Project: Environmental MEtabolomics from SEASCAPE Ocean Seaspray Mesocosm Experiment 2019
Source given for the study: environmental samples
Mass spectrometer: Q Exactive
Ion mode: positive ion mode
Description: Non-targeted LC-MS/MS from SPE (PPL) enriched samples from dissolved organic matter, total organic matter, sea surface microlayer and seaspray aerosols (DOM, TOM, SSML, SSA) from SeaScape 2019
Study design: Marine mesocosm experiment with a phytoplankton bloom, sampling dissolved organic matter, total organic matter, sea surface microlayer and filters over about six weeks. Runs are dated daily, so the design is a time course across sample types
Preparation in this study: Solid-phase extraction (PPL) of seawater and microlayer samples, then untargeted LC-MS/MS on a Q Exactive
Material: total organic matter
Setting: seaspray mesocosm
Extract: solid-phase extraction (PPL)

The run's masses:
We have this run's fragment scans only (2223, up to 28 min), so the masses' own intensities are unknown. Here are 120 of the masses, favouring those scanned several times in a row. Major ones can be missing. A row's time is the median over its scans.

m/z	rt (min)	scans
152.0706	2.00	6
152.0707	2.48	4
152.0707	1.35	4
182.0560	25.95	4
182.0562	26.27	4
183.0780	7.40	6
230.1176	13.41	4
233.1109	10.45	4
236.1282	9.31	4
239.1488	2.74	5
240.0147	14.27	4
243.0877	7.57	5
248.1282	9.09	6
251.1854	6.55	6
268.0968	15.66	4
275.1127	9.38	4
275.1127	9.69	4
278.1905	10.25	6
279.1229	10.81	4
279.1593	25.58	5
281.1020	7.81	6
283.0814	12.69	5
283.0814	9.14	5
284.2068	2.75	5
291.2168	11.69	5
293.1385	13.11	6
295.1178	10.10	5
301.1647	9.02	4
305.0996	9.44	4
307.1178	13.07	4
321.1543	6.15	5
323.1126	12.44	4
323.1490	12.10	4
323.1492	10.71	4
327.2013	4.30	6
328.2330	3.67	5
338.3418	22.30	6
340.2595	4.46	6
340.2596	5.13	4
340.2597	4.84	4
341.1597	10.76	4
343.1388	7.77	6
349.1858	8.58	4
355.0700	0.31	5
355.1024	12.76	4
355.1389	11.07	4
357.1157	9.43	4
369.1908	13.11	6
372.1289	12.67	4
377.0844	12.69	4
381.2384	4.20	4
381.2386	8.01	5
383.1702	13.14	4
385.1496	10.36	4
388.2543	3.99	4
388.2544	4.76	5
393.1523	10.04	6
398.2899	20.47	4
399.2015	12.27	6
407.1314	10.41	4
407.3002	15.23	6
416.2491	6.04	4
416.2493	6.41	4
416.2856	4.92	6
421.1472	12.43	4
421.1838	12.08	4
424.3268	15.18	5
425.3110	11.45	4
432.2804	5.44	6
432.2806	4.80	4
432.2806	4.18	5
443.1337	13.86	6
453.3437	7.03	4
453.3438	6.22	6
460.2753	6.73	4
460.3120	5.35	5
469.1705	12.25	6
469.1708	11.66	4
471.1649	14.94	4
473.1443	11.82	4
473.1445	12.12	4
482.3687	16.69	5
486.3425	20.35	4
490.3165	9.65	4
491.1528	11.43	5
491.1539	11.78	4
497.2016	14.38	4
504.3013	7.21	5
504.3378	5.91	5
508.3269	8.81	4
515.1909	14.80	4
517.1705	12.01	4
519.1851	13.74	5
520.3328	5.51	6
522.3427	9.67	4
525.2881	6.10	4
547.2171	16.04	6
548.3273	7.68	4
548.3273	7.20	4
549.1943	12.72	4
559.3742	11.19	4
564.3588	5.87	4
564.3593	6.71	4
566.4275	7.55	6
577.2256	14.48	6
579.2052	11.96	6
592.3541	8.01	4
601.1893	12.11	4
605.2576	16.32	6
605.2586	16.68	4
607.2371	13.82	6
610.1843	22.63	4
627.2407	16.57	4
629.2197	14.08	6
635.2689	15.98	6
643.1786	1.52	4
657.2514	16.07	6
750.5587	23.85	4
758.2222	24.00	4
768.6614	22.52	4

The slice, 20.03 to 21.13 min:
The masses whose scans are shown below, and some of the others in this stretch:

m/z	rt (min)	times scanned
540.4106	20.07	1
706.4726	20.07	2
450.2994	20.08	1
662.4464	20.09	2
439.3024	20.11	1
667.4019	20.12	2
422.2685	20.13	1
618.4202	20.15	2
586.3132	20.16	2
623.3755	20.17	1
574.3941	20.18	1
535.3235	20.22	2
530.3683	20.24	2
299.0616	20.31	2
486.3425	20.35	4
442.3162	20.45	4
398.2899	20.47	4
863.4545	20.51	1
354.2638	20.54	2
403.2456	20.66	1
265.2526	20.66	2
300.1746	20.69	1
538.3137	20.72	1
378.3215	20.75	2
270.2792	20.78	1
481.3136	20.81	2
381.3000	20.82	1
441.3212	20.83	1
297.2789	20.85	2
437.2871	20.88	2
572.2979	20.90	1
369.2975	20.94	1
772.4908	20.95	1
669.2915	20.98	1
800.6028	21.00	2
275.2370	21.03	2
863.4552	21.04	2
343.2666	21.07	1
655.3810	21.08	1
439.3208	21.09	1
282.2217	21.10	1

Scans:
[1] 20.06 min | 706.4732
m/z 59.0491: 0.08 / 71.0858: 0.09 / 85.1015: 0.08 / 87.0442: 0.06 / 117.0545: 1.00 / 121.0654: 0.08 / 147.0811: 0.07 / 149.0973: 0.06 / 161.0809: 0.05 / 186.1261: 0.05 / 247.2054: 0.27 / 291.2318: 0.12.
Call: [M+NH4]+ of C36H64O12; best candidate, uncertain: CCCCCCCCCc1ccc(OCCOCCOCCOCCOCCOCCOCCOCCOCCOCC(=O)OC)cc1. (p = 0.63).
Annotated peaks: 59.0491 C3H7O+; 71.0858 C5H11+; 85.1015 C6H13+; 87.0442 C4H7O2+; 117.0545 C5H9O3+; 121.0654 C8H9O+; 147.0811 C10H11O+; 161.0809 C7H13O4+; 247.2054 C17H27O+; 291.2318 C19H31O2+
Candidates for C36H64O12 [M+NH4]+, with the chance of each: CCCCCCCCCc1ccc(OCCOCCOCCOCCOCCOCCOCCOCCOCCOCC(=O)OC)cc1 63%; CCCCCCCCCc1ccc(OCCOCCOCCOCCOCCOCCOCCOCCOCCOCCC(=O)O)cc1 6%; none of these 31%

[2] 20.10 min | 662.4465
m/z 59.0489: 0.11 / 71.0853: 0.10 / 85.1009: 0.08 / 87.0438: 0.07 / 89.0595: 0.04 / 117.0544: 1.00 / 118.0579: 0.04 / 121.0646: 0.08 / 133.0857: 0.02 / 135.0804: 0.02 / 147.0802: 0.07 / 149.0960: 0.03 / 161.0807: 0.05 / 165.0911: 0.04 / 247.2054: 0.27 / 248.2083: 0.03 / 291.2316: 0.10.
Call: [M+NH4]+ of C34H60O11; a weak lead is CCCCCCCCCc1ccc(OCCOCCOCCOCCOCCOCCOCCOCCOCC(=O)OC)cc1 or something close to it. (p = 0.53).
Annotated peaks: 59.0489 C3H7O+; 71.0853 C5H11+; 85.1009 C6H13+; 87.0438 C4H7O2+; 89.0595 C4H9O2+; 117.0544 C5H9O3+; 121.0646 C8H9O+; 147.0802 C10H11O+; 161.0807 C7H13O4+; 165.0911 C10H13O2+; 247.2054 C17H27O+; 291.2316 C19H31O2+
Candidates for C34H60O11 [M+NH4]+, with the chance of each: CCCCCCCCCc1ccc(OCCOCCOCCOCCOCCOCCOCCOCCOCC(=O)OC)cc1 40%; CCCCCCCCCc1ccc(OCCOCCOCCOCCOCCOCCOCCOCCOCCC(=O)O)cc1 5%; CCC(C)(C)CC(C)(C)c1ccc(OCCOCCOCCOCCOCCOCCOCCOCCOCC(=O)OC)cc1 (in silico) 3%; none of these 52%

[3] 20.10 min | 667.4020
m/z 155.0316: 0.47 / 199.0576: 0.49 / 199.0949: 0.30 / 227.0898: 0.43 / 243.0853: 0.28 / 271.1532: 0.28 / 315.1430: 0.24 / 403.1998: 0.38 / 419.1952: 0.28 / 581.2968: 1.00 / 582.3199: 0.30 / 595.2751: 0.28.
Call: Elutes with scan 2, and the two masses fit one molecule, C34H60O11, as [M+NH4]+ there and [M+Na]+ here. That would make the ion C34H60NaO11+.
Annotated peaks: 155.0316 C5H8NaO4+; 199.0576 C7H12NaO5+; 199.0949 C8H16NaO4+; 227.0898 C9H16NaO5+; 243.0853 C11H15O6+; 271.1532 C14H23O5+; 315.1430 C15H23O7+

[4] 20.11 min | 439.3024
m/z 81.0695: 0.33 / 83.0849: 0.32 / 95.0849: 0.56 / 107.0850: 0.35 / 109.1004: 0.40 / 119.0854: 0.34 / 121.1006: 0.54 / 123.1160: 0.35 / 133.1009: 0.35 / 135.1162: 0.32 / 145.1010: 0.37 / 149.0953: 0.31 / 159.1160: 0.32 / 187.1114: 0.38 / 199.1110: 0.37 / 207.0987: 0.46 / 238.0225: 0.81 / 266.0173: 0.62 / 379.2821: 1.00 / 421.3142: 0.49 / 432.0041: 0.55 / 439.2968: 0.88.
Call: Neutral losses: C2H4O2 to 379.2821. Low-mass fragments fit 145.1010 C11H13+, 133.1009 C10H13+, 121.1006 C9H13+, 119.0854 C9H11+, 81.0695 C6H9+. No formula scored well. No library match.

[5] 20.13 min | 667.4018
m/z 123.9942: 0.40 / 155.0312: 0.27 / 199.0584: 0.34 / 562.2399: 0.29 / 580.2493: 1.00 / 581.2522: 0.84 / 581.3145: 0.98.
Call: Elutes with scan 2, and together they fit one molecule, C34H60O11, as [M+NH4]+ there and [M+Na]+ here. The ion is then C34H60NaO11+.

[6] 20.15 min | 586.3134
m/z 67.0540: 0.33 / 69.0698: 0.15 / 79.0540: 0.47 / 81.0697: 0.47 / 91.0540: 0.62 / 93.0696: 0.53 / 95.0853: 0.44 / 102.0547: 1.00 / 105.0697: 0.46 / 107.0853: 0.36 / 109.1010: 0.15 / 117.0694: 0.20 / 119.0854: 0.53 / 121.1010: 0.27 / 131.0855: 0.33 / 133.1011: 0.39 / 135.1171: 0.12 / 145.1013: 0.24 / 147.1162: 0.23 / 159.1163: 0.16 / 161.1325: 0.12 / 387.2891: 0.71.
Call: Ranked ion formulas (unconfirmed): C29H49NO9P+, score 0.54; C31H44N3O8+, score 0.09. Under C29H49NO9P+: assigned ions: 387.2891 C25H39O3+, 161.1325 C12H17+, 159.1163 C12H15+, 147.1162 C11H15+, 145.1013 C11H13+, 135.1171 C10H15+, 133.1011 C10H13+, 131.0855 C10H11+, 121.1010 C9H13+, 119.0854 C9H11+, 117.0694 C9H9+, 109.1010 C8H13+, 107.0853 C8H11+, 105.0697 C8H9+, 102.0547 C4H8NO2+, 95.0853 C7H11+, 93.0696 C7H9+, 91.0540 C7H7+, 81.0697 C6H9+, 79.0540 C6H7+, 69.0698 C5H9+, 67.0540 C5H7+. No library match.

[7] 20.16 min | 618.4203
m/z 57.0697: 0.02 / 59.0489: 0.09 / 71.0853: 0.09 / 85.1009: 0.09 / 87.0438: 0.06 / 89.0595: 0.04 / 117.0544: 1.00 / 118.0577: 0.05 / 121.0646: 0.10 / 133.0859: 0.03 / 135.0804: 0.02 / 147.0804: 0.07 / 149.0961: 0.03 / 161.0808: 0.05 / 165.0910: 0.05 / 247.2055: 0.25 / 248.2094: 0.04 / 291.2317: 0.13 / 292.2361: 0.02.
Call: [M+NH4]+ of C32H56O10; a weak lead is CCCCCCCCCc1ccc(OCCOCCOCCOCCOCCOCCOCCOCC(=O)OC)cc1 or something close to it. (p = 0.53). Likely class: Phenol ethers.
Annotated peaks: 59.0489 C3H7O+; 71.0853 C5H11+; 85.1009 C6H13+; 87.0438 C4H7O2+; 89.0595 C4H9O2+; 117.0544 C5H9O3+; 121.0646 C8H9O+; 147.0804 C10H11O+; 161.0808 C7H13O4+; 165.0910 C10H13O2+; 247.2055 C17H27O+; 291.2317 C19H31O2+
Candidates for C32H56O10 [M+NH4]+, with the chance of each: CCCCCCCCCc1ccc(OCCOCCOCCOCCOCCOCCOCCOCC(=O)OC)cc1 35%; CCCCCCCCCc1ccc(OCCOCCOCCOCCOCCOCCOCCOCCC(=O)O)cc1 7%; none of these 58%

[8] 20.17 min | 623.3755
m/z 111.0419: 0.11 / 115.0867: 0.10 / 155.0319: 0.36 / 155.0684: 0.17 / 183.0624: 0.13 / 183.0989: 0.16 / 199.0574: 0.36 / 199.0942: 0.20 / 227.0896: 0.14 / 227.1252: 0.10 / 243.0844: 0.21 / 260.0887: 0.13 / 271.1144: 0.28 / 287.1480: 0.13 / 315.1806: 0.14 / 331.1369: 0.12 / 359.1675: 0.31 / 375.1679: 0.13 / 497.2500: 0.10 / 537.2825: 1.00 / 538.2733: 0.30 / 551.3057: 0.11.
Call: Comes out with scan 7, and together they fit one molecule, C32H56O10, as [M+NH4]+ there and [M+Na]+ here. That would make the ion C32H56NaO10+.
Annotated peaks: 111.0419 C4H8NaO2+; 155.0319 C5H8NaO4+; 155.0684 C6H12NaO3+; 183.0624 C7H12NaO4+; 183.0989 C8H16NaO3+; 199.0574 C7H12NaO5+; 199.0942 C8H16NaO4+; 227.0896 C9H16NaO5+; 227.1252 C10H20NaO4+; 243.0844 C9H16NaO6+; 260.0887 C11H16O7+•; 271.1144 C11H20NaO6+; 287.1480 C14H23O6+; 315.1806 C16H27O6+; 331.1369 C13H24NaO8+; 359.1675 C15H28NaO8+; 538.2733 C26H43NaO10+•

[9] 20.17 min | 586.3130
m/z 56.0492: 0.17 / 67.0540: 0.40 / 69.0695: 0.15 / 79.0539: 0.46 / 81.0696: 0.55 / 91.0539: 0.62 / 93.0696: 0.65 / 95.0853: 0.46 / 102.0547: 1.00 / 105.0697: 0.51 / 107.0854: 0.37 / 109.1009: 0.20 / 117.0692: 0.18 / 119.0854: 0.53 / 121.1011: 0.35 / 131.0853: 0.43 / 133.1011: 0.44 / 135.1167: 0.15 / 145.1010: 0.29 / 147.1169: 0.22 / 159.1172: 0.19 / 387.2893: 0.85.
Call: Low-mass fragments fit 159.1172 C12H15+, 147.1169 C11H15+, 145.1010 C11H13+, 135.1167 C10H15+, 133.1011 C10H13+, 131.0853 C10H11+, 121.1011 C9H13+, 119.0854 C9H11+, 109.1009 C8H13+, 107.0854 C8H11+, 105.0697 C8H9+, 102.0547 C4H8NO2+, 95.0853 C7H11+, 93.0696 C7H9+, 91.0539 C7H7+, 81.0696 C6H9+, 79.0539 C6H7+, 69.0695 C5H9+, 67.0540 C5H7+, 56.0492 C3H6N+. Commonly read as 91.0539 (benzyl or tropylium), though other structures fit. Ranked ion formulas (unconfirmed): C29H49NO9P+, score 0.25; C31H44N3O8+, score 0.11. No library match.

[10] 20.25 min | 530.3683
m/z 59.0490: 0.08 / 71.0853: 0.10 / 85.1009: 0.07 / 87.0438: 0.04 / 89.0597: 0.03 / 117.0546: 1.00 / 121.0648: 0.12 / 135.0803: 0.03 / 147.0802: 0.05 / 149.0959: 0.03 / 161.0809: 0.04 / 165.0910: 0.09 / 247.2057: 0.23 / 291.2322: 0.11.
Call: [M+NH4]+ of C28H48O8; a weak lead is CCCCCCCCCc1ccc(OCCOCCOCCOCCOCCOCC(=O)OC)cc1 or something close to it. (p = 0.51).
Annotated peaks: 59.0490 C3H7O+; 71.0853 C5H11+; 85.1009 C6H13+; 87.0438 C4H7O2+; 117.0546 C5H9O3+; 121.0648 C8H9O+; 147.0802 C10H11O+; 161.0809 C7H13O4+; 165.0910 C10H13O2+; 247.2057 C17H27O+; 291.2322 C19H31O2+
Candidates for C28H48O8 [M+NH4]+, with the chance of each: CCCCCCCCCc1ccc(OCCOCCOCCOCCOCCOCC(=O)OC)cc1 27%; CCCCCCC(C)(C)c1ccc(OCCOCCOCCOCCOCCOCC(=O)OC)cc1 (in silico) 9%; none of these 64%

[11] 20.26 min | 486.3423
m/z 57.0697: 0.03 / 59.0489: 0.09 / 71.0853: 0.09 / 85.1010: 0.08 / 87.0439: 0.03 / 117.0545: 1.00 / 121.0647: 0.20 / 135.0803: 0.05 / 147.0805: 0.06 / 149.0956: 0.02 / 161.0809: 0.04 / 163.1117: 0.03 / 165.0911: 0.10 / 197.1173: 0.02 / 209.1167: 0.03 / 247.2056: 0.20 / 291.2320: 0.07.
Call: [M+NH4]+ of C26H44O7; a weak lead is CCCCCCCCCc1ccc(OCCOCCOCCOCCOCC(=O)OC)cc1 or something close to it. (p = 0.52).
Annotated peaks: 59.0489 C3H7O+; 71.0853 C5H11+; 85.1010 C6H13+; 117.0545 C5H9O3+; 121.0647 C8H9O+; 135.0803 C9H11O+; 147.0805 C10H11O+; 161.0809 C7H13O4+; 165.0911 C10H13O2+; 247.2056 C17H27O+; 291.2320 C19H31O2+
Candidates for C26H44O7 [M+NH4]+, with the chance of each: CCCCCCCCCc1ccc(OCCOCCOCCOCCOCC(=O)OC)cc1 27%; none of these 73%

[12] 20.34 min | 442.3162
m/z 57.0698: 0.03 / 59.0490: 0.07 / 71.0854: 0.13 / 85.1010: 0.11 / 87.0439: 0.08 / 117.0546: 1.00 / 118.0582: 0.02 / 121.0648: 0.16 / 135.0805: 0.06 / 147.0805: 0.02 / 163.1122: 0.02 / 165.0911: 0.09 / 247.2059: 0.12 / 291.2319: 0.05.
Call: [M+NH4]+ of C24H40O6; a weak lead is CCCCCCCCCc1ccc(OCCOCCOCCOCC(=O)OC)cc1 or something close to it. (p = 0.52).
Annotated peaks: 59.0490 C3H7O+; 71.0854 C5H11+; 85.1010 C6H13+; 87.0439 C4H7O2+; 117.0546 C5H9O3+; 121.0648 C8H9O+; 135.0805 C9H11O+; 165.0911 C10H13O2+; 247.2059 C17H27O+; 291.2319 C19H31O2+
Candidates for C24H40O6 [M+NH4]+, with the chance of each: CCCCCCCCCc1ccc(OCCOCCOCCOCC(=O)OC)cc1 43%; CCCCCCC(C)(C)c1ccc(OCCOCCOCCOCC(=O)OC)cc1 (in silico) 4%; none of these 53%

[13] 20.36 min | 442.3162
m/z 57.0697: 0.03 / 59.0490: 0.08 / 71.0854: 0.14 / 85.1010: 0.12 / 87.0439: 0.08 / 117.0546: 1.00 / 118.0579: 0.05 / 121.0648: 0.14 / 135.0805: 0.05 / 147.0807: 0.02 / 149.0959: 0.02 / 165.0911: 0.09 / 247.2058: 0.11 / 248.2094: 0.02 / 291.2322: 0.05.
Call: [M+NH4]+ of C24H40O6; a weak lead is CCCCCCCCCc1ccc(OCCOCCOCCOCC(=O)OC)cc1 or something close to it. (p = 0.52). Likely class: Phenol ethers.
Annotated peaks: 59.0490 C3H7O+; 71.0854 C5H11+; 85.1010 C6H13+; 87.0439 C4H7O2+; 117.0546 C5H9O3+; 121.0648 C8H9O+; 135.0805 C9H11O+; 165.0911 C10H13O2+; 247.2058 C17H27O+; 291.2322 C19H31O2+
Candidates for C24H40O6 [M+NH4]+, with the chance of each: CCCCCCCCCc1ccc(OCCOCCOCCOCC(=O)OC)cc1 43%; CCCCCCC(C)(C)c1ccc(OCCOCCOCCOCC(=O)OC)cc1 (in silico) 4%; none of these 53%

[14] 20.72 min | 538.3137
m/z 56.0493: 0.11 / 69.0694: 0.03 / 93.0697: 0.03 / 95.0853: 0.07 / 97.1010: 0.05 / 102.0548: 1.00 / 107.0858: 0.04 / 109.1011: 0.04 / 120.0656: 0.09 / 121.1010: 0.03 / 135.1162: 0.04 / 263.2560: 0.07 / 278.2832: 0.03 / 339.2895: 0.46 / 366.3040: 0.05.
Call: Likely formula C25H48NO9P ([M+H]+, ion C25H49NO9P+). (p = 0.98). Likely class: Glycerophospholipids.
Annotated peaks: 56.0493 C3H6N+; 95.0853 C7H11+; 97.1010 C7H13+; 102.0548 C4H8NO2+; 107.0858 C8H11+; 109.1011 C8H13+; 120.0656 C4H10NO3+; 135.1162 C10H15+; 339.2895 C21H39O3+
Candidates for C25H48NO9P [M+H]+, with the chance of each: CCCCCCCCC=CCCCCCCCC(=O)OCC(O)COP(=O)(O)OC(C)C(N)C(=O)O 28%; none of these 72%

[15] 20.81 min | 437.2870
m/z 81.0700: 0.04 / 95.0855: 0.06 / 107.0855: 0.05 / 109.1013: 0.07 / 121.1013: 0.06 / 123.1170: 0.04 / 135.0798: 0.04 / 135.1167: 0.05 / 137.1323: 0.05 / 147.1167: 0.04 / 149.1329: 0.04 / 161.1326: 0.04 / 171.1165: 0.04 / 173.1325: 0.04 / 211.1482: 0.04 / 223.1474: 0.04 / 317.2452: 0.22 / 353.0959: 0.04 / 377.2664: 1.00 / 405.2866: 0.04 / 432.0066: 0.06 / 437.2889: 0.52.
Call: Ion formula probably C23H42NaO6+. (p = 0.57).
Annotated peaks: 81.0700 C6H9+; 95.0855 C7H11+; 107.0855 C8H11+; 109.1013 C8H13+; 121.1013 C9H13+; 135.1167 C10H15+; 137.1323 C10H17+; 147.1167 C11H15+; 149.1329 C11H17+; 173.1325 C13H17+; 211.1482 C16H19+; 317.2452 C19H34NaO2+; 377.2664 C21H38NaO4+ loss of C2H4O2; 437.2889 C23H42NaO6+ (precursor)

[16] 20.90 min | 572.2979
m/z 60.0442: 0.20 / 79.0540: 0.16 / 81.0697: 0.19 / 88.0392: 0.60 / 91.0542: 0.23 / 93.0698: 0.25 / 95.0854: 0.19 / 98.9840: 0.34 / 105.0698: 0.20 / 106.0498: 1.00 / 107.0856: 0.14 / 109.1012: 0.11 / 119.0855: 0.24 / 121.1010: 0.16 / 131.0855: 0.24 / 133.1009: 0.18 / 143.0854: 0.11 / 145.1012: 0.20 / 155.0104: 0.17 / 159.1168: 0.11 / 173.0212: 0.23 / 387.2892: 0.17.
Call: Tentatively the lipid LPS 22:5 (C28H46NO9P, [M+H]+). (p = 0.56).
Annotated peaks: 60.0442 C2H6NO+; 79.0540 C6H7+; 81.0697 C6H9+; 88.0392 C3H6NO2+; 91.0542 C7H7+; 93.0698 C7H9+; 95.0854 C7H11+; 98.9840 H4O4P+; 105.0698 C8H9+; 106.0498 C3H8NO3+; 107.0856 C8H11+; 109.1012 C8H13+; 119.0855 C9H11+; 121.1010 C9H13+; 131.0855 C10H11+; 133.1009 C10H13+; 143.0854 C11H11+; 145.1012 C11H13+; 155.0104 C3H8O5P+; 159.1168 C12H15+; 173.0212 C3H10O6P+; 387.2892 C25H39O3+

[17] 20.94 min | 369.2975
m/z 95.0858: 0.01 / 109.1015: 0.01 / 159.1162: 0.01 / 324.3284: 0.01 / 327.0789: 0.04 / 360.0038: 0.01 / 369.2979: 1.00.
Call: Ion formula probably C20H42NaO4+. This ion alone may not settle the call.

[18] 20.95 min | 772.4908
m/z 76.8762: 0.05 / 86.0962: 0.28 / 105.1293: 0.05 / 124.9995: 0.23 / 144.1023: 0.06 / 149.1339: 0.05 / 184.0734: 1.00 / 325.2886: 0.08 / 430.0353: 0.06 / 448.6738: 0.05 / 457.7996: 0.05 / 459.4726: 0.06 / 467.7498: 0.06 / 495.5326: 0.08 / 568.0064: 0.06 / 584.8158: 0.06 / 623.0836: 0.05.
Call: phosphatidylcholine; PC 36:9; C44H70NO8P; [M+H]+.
Annotated peaks: 86.0962 C5H12N+; 124.9995 C2H6O4P+; 144.1023 C7H14NO2+; 184.0734 C5H15NO4P+; 325.2886 C24H37+

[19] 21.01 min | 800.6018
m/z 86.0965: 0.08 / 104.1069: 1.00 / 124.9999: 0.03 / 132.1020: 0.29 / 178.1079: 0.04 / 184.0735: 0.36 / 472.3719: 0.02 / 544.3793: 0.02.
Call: Low-mass fragments fit 132.1020 C6H14NO2+, 104.1069 C5H14NO+, 86.0965 C5H12N+. Commonly read as 104.1069 (choline), though other structures fit. No formula scored well. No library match.

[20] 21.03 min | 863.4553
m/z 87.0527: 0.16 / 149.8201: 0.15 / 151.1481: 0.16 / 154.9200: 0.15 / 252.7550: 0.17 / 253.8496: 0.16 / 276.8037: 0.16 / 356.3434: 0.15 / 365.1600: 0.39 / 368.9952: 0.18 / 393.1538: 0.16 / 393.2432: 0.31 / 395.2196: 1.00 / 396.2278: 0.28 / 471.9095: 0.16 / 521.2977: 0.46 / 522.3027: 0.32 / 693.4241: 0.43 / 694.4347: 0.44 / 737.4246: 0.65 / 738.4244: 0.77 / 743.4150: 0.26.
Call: Ion formula C47H68NaO13+; adduct and structure open. This ion alone may not settle the call.

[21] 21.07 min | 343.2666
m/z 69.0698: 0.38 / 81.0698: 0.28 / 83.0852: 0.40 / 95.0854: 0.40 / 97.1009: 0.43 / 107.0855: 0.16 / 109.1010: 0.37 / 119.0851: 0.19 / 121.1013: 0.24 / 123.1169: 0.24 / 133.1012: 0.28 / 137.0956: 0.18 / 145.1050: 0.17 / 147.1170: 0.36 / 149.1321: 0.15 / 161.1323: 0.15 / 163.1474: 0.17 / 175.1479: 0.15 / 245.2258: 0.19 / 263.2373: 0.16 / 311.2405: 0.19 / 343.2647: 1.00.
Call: Ion formula probably C20H39O2S+. (p = 0.56).
Annotated peaks: 69.0698 C5H9+; 81.0698 C6H9+; 83.0852 C6H11+; 95.0854 C7H11+; 97.1009 C7H13+; 107.0855 C8H11+; 109.1010 C8H13+; 119.0851 C9H11+; 121.1013 C9H13+; 123.1169 C9H15+; 133.1012 C10H13+; 137.0956 C9H13O+; 145.1050 C8H17S+; 147.1170 C11H15+; 149.1321 C11H17+; 161.1323 C12H17+; 163.1474 C12H19+; 175.1479 C13H19+; 245.2258 C18H29+; 263.2373 C18H31O+; 311.2405 C19H35OS+ loss of CH4O; 343.2647 C20H39O2S+ (precursor)

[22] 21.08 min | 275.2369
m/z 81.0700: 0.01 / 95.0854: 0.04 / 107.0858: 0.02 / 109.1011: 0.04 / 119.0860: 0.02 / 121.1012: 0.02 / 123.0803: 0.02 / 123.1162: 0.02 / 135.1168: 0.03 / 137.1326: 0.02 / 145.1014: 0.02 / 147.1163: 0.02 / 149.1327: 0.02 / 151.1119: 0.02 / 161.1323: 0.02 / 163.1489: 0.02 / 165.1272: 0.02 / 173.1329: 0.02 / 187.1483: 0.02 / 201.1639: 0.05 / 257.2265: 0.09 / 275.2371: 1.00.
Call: Ion formula C19H31O+; adduct and structure open. (p = 1.00).
Annotated peaks: 81.0700 C6H9+; 95.0854 C7H11+; 107.0858 C8H11+; 109.1011 C8H13+; 119.0860 C9H11+; 121.1012 C9H13+; 123.0803 C8H11O+; 123.1162 C9H15+; 135.1168 C10H15+; 137.1326 C10H17+; 145.1014 C11H13+; 147.1163 C11H15+; 149.1327 C11H17+; 151.1119 C10H15O+; 161.1323 C12H17+; 163.1489 C12H19+; 165.1272 C11H17O+; 173.1329 C13H17+; 187.1483 C14H19+ loss of C5H12O; 201.1639 C15H21+ loss of C4H10O; 257.2265 C19H29+ loss of H2O; 275.2371 C19H31O+ (precursor)

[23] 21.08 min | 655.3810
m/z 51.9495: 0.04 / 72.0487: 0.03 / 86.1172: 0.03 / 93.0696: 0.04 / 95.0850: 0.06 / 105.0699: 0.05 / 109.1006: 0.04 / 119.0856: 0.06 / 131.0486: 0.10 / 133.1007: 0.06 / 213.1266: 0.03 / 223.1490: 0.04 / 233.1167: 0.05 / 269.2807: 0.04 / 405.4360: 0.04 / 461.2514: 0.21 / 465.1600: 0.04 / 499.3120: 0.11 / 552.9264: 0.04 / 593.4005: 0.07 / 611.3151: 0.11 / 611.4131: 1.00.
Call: Ion formula probably C36H56NaO9+. A better scan would help confirm this. Much of the strong signal is not assigned to this ion.

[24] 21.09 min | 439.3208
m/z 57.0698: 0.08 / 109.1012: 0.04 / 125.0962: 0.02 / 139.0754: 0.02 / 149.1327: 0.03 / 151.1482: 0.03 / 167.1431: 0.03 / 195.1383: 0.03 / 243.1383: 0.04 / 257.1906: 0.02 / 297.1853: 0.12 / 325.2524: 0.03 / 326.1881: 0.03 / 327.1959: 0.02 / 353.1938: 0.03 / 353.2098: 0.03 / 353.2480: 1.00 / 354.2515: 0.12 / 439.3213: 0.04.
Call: Ion formula C29H43O3+; adduct and structure open. (p = 0.97).
Annotated peaks: 57.0698 C4H9+; 109.1012 C8H13+; 297.1853 C20H25O2+; 353.2480 C24H33O2+ loss of C5H10O; 439.3213 C29H43O3+ (precursor)

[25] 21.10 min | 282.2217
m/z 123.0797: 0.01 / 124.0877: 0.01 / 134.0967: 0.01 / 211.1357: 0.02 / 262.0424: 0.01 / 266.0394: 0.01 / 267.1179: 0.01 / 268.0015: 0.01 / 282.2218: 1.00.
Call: Ion formula probably C20H28N+.

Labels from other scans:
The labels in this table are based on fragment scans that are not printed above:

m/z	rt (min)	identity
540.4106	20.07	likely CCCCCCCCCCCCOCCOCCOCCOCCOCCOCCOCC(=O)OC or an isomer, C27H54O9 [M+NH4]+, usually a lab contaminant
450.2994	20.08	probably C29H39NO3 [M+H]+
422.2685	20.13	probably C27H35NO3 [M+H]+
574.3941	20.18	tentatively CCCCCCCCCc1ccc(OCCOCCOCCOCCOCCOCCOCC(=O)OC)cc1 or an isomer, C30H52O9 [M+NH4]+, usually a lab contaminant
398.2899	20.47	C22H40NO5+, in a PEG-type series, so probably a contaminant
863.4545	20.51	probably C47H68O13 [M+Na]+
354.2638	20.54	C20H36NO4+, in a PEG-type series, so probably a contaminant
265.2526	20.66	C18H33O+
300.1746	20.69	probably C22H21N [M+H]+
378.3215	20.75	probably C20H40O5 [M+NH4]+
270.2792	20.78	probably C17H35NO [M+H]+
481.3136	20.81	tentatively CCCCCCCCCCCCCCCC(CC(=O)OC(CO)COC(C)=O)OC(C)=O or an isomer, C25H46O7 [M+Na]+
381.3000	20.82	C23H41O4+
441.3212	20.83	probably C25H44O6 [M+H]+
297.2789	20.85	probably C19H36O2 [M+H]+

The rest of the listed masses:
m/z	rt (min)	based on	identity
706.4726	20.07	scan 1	tentatively CCCCCCCCCc1ccc(OCCOCCOCCOCCOCCOCCOCCOCCOCCOCC(=O)OC)cc1, C36H64O12 [M+NH4]+, usually a lab contaminant
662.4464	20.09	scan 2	tentatively CCCCCCCCCc1ccc(OCCOCCOCCOCCOCCOCCOCCOCCOCC(=O)OC)cc1 or an isomer, C34H60O11 [M+NH4]+, usually a lab contaminant
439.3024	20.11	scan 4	unassigned
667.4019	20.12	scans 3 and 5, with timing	probably [M+Na]+ of the molecule that gives 662.4464 (C34H60O11), usually a lab contaminant
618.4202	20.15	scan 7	tentatively CCCCCCCCCc1ccc(OCCOCCOCCOCCOCCOCCOCCOCC(=O)OC)cc1 or an isomer, C32H56O10 [M+NH4]+, usually a lab contaminant
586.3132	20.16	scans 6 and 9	unassigned
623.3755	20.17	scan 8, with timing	probably [M+Na]+ of the molecule that gives 618.4202 (C32H56O10), usually a lab contaminant
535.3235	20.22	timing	probably [M+Na]+ of the molecule that gives 530.3683 (tentatively CCCCCCCCCc1ccc(OCCOCCOCCOCCOCCOCC(=O)OC)cc1 or an isomer), usually a lab contaminant
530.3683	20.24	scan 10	tentatively CCCCCCCCCc1ccc(OCCOCCOCCOCCOCCOCC(=O)OC)cc1 or an isomer, C28H48O8 [M+NH4]+, usually a lab contaminant
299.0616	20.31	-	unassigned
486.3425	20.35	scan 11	tentatively CCCCCCCCCc1ccc(OCCOCCOCCOCCOCC(=O)OC)cc1 or an isomer, C26H44O7 [M+NH4]+, usually a lab contaminant
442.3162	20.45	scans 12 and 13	tentatively CCCCCCCCCc1ccc(OCCOCCOCCOCC(=O)OC)cc1 or an isomer, C24H40O6 [M+NH4]+, usually a lab contaminant
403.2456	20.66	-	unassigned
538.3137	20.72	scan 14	probably C25H48NO9P [M+H]+
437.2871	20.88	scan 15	tentatively C23H42NaO6+
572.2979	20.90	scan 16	tentatively LPS 22:5, C28H46NO9P [M+H]+
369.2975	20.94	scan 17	tentatively C20H42NaO4+
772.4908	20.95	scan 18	PC 36:9, C44H70NO8P [M+H]+
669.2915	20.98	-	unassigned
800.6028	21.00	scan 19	unassigned
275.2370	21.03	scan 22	C19H31O+
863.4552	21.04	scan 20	probably C47H68NaO13+
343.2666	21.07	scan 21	tentatively C20H39O2S+
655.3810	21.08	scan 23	tentatively C36H56NaO9+ (the spectrum may be mixed)
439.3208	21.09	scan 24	C29H43O3+
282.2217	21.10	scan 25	tentatively C20H28N+

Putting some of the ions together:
- At 20.09 min, 2 masses probably come from one molecule, tentatively CCCCCCCCCc1ccc(OCCOCCOCCOCCOCCOCCOCCOCCOCC(=O)OC)cc1 or an isomer (C34H60O11), usually a lab contaminant: 662.4464 [M+NH4]+ and 667.4019 [M+Na]+.
- At 20.15 min, 2 masses probably come from one molecule, tentatively CCCCCCCCCc1ccc(OCCOCCOCCOCCOCCOCCOCCOCC(=O)OC)cc1 or an isomer (C32H56O10), usually a lab contaminant: 618.4202 [M+NH4]+ and 623.3755 [M+Na]+.
- At 20.24 min, 2 masses probably come from one molecule, tentatively CCCCCCCCCc1ccc(OCCOCCOCCOCCOCCOCC(=O)OC)cc1 or an isomer (C28H48O8), usually a lab contaminant: 530.3683 [M+NH4]+ and 535.3235 [M+Na]+.